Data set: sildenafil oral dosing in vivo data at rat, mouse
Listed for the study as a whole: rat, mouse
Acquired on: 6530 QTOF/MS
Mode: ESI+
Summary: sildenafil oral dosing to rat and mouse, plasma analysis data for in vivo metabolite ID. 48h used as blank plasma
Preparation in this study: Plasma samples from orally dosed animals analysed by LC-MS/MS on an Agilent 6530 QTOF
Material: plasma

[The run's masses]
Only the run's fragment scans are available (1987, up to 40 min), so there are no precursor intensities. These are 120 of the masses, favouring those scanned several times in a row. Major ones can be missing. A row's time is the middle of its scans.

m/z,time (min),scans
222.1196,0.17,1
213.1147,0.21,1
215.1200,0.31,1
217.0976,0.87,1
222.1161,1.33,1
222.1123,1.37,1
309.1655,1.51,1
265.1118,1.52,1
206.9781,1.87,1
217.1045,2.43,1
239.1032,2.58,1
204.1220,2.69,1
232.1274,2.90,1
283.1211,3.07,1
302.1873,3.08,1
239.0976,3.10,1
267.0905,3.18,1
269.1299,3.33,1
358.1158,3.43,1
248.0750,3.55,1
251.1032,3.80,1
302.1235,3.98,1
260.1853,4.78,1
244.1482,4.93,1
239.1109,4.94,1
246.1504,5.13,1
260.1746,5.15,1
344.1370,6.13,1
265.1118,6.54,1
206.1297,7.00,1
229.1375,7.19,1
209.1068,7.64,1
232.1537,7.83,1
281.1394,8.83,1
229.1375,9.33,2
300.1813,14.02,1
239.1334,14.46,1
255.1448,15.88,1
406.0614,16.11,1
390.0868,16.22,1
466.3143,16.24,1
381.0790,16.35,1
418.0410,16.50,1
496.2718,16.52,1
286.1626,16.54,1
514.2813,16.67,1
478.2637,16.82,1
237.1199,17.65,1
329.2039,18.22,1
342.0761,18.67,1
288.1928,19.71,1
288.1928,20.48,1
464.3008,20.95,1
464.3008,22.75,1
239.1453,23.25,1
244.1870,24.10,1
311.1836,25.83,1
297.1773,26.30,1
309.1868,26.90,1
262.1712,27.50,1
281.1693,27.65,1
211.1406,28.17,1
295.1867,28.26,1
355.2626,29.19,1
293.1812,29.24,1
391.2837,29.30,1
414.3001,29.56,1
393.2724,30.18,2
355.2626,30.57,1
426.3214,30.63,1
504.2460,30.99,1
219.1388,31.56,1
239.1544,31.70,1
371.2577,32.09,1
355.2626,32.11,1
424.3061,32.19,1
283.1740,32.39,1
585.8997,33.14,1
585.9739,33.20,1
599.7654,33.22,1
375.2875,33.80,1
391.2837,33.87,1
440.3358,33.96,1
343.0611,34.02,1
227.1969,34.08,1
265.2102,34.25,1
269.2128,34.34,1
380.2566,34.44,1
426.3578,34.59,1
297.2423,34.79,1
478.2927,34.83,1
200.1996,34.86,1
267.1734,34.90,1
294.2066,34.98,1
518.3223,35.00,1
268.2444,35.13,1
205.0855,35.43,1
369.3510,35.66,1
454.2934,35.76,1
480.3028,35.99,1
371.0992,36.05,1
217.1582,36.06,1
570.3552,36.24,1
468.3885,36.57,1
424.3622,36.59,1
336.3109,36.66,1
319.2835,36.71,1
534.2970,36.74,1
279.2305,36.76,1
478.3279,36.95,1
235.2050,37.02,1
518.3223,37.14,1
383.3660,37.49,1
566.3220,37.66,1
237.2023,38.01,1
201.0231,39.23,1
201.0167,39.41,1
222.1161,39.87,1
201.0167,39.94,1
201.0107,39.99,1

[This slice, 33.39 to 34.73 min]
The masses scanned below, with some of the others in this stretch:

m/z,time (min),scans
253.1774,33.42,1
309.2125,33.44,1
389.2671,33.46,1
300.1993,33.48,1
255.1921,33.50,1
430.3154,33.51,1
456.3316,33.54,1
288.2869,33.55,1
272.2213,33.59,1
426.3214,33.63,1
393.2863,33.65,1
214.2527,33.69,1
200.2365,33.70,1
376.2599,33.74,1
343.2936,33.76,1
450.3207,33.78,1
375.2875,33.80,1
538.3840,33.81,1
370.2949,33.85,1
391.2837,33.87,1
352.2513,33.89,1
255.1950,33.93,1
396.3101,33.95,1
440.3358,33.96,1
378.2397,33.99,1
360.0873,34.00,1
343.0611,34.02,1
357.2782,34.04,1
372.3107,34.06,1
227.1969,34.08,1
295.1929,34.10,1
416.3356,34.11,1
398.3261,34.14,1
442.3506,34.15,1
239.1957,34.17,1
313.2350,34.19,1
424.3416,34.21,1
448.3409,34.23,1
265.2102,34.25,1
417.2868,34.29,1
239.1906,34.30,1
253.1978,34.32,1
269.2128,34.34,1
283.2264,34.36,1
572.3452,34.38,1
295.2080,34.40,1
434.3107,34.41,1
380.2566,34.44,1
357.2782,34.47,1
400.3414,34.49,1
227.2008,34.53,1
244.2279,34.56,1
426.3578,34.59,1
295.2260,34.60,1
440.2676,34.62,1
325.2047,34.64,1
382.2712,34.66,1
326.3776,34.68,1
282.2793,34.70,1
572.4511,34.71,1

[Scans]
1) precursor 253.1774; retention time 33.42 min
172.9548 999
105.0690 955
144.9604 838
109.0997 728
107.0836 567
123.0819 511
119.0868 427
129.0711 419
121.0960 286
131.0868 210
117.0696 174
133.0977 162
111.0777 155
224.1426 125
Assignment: By mass alone: 105.0690 C8H9+. No formula scored well. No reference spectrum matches.

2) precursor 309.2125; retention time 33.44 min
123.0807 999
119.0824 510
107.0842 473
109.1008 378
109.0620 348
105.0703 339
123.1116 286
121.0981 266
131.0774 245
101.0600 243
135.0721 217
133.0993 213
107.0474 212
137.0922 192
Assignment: By mass alone: 109.1008 C8H13+, 105.0703 C8H9+, 101.0600 C5H9O2+. No formula scored well. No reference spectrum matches.

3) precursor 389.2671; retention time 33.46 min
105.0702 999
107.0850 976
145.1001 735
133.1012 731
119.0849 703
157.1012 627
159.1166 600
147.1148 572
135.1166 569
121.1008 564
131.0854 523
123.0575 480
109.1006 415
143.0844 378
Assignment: Tentative composition C24H37O4+.
Peaks:
  105.0702 C8H9+
  107.0850 C8H11+
  109.1006 C8H13+
  119.0849 C9H11+
  121.1008 C9H13+
  131.0854 C10H11+
  133.1012 C10H13+
  135.1166 C10H15+
  143.0844 C11H11+
  145.1001 C11H13+
  157.1012 C12H13+
  159.1166 C12H15+

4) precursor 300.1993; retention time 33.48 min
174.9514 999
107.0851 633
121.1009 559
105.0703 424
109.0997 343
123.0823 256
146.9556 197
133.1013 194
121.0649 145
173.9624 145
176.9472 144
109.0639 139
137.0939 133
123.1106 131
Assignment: By mass alone: 121.1009 C9H13+, 107.0851 C8H11+. No formula scored well. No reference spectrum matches.

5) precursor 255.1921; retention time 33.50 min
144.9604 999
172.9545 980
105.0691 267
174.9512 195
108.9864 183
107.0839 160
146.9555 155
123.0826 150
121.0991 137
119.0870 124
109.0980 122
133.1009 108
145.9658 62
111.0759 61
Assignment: No formula scored well. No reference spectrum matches.

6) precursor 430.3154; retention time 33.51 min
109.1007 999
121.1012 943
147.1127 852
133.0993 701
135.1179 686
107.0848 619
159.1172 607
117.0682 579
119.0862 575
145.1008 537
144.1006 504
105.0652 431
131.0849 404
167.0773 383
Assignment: Tentative composition C23H44NO6+.

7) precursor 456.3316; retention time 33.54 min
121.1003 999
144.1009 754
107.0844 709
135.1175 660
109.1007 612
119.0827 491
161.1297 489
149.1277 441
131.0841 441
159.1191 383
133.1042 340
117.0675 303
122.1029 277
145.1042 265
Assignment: By mass alone: 149.1277 C6H17N2O2+, 121.1003 C9H13+, 109.1007 C8H13+, 107.0844 C8H11+. No formula scored well. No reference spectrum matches.

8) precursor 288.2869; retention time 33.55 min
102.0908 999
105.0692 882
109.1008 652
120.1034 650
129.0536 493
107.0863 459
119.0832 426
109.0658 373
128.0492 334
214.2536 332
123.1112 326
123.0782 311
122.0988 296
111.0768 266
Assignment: No formula scored well. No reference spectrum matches.

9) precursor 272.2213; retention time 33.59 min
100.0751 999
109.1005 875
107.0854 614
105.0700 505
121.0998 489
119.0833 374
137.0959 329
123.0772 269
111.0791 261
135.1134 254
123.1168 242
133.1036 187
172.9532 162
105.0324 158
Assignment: Tentative composition C15H30NO3+.
Peaks:
  100.0751 C5H10NO+
  105.0324 C7H5O+
  105.0700 C8H9+
  107.0854 C8H11+
  109.1005 C8H13+
  123.1168 C9H15+
  137.0959 C9H13O+

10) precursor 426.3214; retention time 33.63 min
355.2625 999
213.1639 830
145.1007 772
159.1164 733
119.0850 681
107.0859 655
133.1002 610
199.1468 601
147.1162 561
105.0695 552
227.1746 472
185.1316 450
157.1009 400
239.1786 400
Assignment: C24H40O5, seen as [M+NH4]+. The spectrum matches cholic acid, C1(O)CC2CC(O)CCC2(C)C2CC(O)C3(C)C(C(C)CCC(=O)O)CCC3C12 (MSI level 2). (Lipids and lipid-like molecules > Steroids and steroid derivatives).
Peaks:
  105.0695 C8H9+
  107.0859 C8H11+
  119.0850 C9H11+
  133.1002 C10H13+
  145.1007 C11H13+
  147.1162 C11H15+
  157.1009 C12H13+
  159.1164 C12H15+
  185.1316 C14H17+
  199.1468 C15H19+
  213.1639 C16H21+
  355.2625 C24H35O2+

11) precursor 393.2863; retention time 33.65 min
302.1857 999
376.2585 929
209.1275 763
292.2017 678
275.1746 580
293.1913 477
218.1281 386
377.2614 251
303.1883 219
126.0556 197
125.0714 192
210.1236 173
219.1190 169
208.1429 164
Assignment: Tentatively CC(C)(C)C(=O)Nc1cc(NC(=O)C(C)(C)C)cc(NC(=O)C(C)(C)C)c1 or a related isomer (C21H33N3O3, [M+NH4]+).
Peaks:
  125.0714 C6H9N2O+
  126.0556 C6H8NO2+
  208.1429 C11H18N3O+
  209.1275 C11H17N2O2+
  210.1236 C10H16N3O2+
  218.1281 C12H16N3O+
  275.1746 C16H23N2O2+
  292.2017 C16H26N3O2+
  302.1857 C19H26O3+•
  376.2585 C21H34N3O3+ (loss of NH3)
Structure candidates for C21H33N3O3 [M+NH4]+, most likely first:
  0.28 CC(C)(C)C(=O)Nc1cc(NC(=O)C(C)(C)C)cc(NC(=O)C(C)(C)C)c1
  0.72 not listed

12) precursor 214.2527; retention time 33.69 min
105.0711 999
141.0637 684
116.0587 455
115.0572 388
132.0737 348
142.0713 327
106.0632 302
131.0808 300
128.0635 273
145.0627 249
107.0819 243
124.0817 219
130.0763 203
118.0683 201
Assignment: Tentative composition C14H32N+. Much of the strong signal is not assigned to this ion.

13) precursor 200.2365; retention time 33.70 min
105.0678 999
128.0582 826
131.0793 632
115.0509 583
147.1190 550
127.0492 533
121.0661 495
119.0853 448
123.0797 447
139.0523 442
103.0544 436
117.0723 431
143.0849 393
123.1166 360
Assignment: Tentative composition C13H30N+. Much of the strong signal is not assigned to this ion.

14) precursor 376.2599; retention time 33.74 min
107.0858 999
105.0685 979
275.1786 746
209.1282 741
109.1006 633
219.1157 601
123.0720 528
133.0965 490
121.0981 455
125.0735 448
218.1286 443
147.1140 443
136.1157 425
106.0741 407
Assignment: Tentative composition C21H34N3O3+.

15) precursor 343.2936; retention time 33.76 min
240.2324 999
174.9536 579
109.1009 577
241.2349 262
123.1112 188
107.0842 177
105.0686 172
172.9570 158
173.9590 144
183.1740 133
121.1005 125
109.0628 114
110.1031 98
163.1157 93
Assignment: Ion formula C19H39N2O3+; adduct and structure open. This scan alone may not settle the call.
Peaks:
  105.0686 C8H9+
  109.1009 C8H13+
  121.1005 C9H13+
  183.1740 C12H23O+
  240.2324 C15H30NO+

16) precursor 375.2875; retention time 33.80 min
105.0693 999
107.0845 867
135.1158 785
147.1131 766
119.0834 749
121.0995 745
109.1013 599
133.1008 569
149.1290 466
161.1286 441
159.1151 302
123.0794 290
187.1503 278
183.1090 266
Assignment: Tentative composition C24H39O3+. Much of the strong signal is not assigned to this ion.

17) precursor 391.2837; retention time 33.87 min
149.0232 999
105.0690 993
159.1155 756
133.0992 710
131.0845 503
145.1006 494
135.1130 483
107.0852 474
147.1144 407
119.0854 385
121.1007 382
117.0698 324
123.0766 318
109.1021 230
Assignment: Ion formula C24H39O4+; adduct and structure open.
Peaks:
  105.0690 C8H9+
  107.0852 C8H11+
  117.0698 C9H9+
  119.0854 C9H11+
  121.1007 C9H13+
  131.0845 C10H11+
  145.1006 C11H13+
  149.0232 C8H5O3+
  159.1155 C12H15+

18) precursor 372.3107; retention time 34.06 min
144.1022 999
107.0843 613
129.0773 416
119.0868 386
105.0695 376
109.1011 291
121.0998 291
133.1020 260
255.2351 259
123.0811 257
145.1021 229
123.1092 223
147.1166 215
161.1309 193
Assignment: Ion formula C21H42NO4+; adduct and structure open.
Peaks:
  105.0695 C8H9+
  109.1011 C8H13+
  147.1166 C11H15+

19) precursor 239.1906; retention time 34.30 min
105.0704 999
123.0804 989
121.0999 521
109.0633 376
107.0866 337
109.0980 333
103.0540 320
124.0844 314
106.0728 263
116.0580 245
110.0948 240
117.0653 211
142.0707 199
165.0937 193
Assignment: No formula scored well. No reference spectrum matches.

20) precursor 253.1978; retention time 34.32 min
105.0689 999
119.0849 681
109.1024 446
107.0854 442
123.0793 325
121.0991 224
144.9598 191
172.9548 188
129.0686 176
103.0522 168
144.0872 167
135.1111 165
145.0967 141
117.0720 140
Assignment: By mass alone: 107.0854 C8H11+. No formula scored well. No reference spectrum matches.

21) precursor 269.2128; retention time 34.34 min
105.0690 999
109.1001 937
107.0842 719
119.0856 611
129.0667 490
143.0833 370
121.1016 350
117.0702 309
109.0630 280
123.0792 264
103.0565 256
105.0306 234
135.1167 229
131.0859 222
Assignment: By mass alone: 135.1167 C10H15+, 121.1016 C9H13+. No formula scored well. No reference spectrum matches.

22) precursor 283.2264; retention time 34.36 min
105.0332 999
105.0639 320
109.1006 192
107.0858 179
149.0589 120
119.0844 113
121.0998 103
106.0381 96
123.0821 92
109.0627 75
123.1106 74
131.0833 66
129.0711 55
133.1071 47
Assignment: Tentative composition C17H31O3+. The call may need more than this one scan.
Peaks:
  105.0332 C7H5O+
  107.0858 C8H11+
  109.1006 C8H13+
  119.0844 C9H11+

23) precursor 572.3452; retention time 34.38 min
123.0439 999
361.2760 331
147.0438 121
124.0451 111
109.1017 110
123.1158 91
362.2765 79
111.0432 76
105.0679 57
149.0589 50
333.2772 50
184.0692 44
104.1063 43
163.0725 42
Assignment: By mass alone: 123.1158 C9H15+, 123.0439 C7H7O2+, 109.1017 C8H13+. No formula scored well. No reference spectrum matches.

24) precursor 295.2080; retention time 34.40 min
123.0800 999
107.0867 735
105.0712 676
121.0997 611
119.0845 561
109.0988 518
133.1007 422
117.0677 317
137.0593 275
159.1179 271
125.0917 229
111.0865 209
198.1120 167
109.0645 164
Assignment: By mass alone: 133.1007 C10H13+, 119.0845 C9H11+. No formula scored well. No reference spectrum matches.

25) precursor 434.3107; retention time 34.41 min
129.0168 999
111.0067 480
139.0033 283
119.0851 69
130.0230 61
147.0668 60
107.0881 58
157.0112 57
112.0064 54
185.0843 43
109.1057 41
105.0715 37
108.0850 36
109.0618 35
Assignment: Tentative composition C22H44NO7+.

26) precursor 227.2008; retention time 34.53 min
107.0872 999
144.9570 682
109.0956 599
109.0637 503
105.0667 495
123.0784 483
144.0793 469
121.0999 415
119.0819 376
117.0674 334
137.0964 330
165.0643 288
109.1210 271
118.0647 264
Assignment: No formula scored well. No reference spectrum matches.

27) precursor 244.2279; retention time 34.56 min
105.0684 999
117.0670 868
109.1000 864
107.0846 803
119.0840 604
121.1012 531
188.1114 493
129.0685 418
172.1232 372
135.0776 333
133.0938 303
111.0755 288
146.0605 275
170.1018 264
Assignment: Tentative composition C14H30NO2+. This scan alone may not settle the call. Much of the strong signal is not assigned to this ion.

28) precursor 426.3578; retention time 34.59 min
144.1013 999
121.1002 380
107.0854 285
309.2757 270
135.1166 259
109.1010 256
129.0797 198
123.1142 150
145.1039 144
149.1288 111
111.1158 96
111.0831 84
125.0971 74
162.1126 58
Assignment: Ion formula C25H48NO4+; adduct and structure open. Class: Fatty Acyls.
Peaks:
  107.0854 C8H11+
  109.1010 C8H13+
  111.1158 C8H15+
  121.1002 C9H13+
  135.1166 C10H15+
  144.1013 C7H14NO2+
  162.1126 C7H16NO3+

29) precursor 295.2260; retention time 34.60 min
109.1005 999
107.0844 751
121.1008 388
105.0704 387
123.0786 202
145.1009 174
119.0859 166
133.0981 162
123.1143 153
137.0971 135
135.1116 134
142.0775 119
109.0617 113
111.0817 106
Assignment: C18H31O3+; most likely C18H30O3 as [M+H]+. No structure assigned.
Peaks:
  105.0704 C8H9+
  107.0844 C8H11+
  109.1005 C8H13+
  119.0859 C9H11+
  121.1008 C9H13+
  142.0775 C11H10+•
  145.1009 C11H13+
Structure candidates for C18H30O3 [M+H]+, most likely first:
  0.18 juvenile hormone I, CCC(=CCCC(C)=CC(=O)OC)CCC1OC1(C)CC
  0.03 CC(=O)CCC1OC1(C)CCC=C(CO)CCC=C(C)C (in silico)
  0.79 not listed

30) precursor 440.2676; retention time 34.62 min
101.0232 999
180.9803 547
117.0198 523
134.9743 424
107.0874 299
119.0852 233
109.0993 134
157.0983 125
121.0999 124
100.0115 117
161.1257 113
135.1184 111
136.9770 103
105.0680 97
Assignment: Tentative composition C20H42NO7S+.
Peaks:
  101.0232 C4H5O3+
  119.0852 C9H11+
  134.9743 C3H3O4S+
  180.9803 C4H5O6S+

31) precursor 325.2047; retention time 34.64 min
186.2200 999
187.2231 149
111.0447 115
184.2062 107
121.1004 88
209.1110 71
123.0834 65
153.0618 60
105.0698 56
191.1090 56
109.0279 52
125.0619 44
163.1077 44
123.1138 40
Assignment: By mass alone: 121.1004 C9H13+, 105.0698 C8H9+. No formula scored well. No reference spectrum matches.

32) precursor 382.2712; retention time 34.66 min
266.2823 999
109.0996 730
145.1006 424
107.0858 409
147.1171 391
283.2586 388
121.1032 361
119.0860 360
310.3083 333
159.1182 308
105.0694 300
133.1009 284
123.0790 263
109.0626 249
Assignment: By mass alone: 147.1171 C11H15+, 145.1006 C11H13+, 133.1009 C10H13+, 119.0860 C9H11+, 107.0858 C8H11+, 105.0694 C8H9+. No formula scored well. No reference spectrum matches.

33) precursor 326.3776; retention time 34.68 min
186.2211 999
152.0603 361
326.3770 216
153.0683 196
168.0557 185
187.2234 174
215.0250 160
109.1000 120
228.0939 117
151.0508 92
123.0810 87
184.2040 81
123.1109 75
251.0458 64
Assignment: Tentatively Didecyl-dimethylammonium, CCCCCCCCCC[N+](C)(C)CCCCCCCCCC or a related isomer (C22H48N, [M]+).

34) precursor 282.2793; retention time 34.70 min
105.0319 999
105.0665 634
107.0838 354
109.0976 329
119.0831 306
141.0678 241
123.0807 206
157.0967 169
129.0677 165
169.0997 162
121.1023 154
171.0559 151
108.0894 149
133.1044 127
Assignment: Tentative composition C18H36NO+. Much of the strong signal is not assigned to this ion.

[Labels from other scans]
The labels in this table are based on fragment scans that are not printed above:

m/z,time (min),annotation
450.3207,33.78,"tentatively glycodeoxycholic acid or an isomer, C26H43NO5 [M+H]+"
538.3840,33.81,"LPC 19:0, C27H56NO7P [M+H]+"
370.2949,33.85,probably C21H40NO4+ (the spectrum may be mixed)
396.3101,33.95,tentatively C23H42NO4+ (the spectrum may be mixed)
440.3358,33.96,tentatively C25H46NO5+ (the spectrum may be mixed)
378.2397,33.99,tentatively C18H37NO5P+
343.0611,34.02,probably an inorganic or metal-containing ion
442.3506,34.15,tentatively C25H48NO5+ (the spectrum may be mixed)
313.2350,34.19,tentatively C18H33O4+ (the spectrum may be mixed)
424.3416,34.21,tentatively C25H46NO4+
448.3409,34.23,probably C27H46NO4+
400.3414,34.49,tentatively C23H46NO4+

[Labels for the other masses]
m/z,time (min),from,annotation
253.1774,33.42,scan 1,no label
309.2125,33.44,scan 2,no label
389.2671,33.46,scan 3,tentatively C24H37O4+
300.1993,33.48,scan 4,no label
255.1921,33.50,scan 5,no label
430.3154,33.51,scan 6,tentatively C23H44NO6+
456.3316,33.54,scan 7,no label
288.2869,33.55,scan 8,no label
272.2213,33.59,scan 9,tentatively C15H30NO3+
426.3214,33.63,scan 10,"putatively cholic acid, C24H40O5 [M+NH4]+"
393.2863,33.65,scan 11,"tentatively CC(C)(C)C(=O)Nc1cc(NC(=O)C(C)(C)C)cc(NC(=O)C(C)(C)C)c1 or an isomer, C21H33N3O3 [M+NH4]+, usually a lab contaminant"
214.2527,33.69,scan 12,tentatively C14H32N+ (the spectrum may be mixed)
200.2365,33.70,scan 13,tentatively C13H30N+ (the spectrum may be mixed)
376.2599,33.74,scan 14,tentatively C21H34N3O3+
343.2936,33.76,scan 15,probably C19H39N2O3+
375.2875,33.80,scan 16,tentatively C24H39O3+ (the spectrum may be mixed)
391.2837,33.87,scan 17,C24H39O4+
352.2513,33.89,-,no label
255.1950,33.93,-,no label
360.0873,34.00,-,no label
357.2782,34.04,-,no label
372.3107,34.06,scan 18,C21H42NO4+
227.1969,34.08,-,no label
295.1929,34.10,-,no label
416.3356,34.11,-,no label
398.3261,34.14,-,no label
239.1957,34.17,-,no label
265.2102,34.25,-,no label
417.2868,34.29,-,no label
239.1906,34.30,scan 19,no label
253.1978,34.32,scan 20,no label
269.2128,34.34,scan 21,no label
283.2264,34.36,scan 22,tentatively C17H31O3+
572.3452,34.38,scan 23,no label
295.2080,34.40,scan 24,no label
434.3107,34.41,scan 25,tentatively C22H44NO7+
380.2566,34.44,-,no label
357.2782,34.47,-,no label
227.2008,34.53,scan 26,no label
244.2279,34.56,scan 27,tentatively C14H30NO2+ (the spectrum may be mixed)
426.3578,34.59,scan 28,C25H48NO4+
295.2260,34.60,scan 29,probably C18H30O3 [M+H]+
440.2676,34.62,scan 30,tentatively C20H42NO7S+
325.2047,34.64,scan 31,no label
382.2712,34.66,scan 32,no label
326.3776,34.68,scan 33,"tentatively Didecyl-dimethylammonium or an isomer, C22H48N [M]+, usually a lab contaminant"
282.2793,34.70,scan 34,tentatively C18H36NO+ (the spectrum may be mixed)
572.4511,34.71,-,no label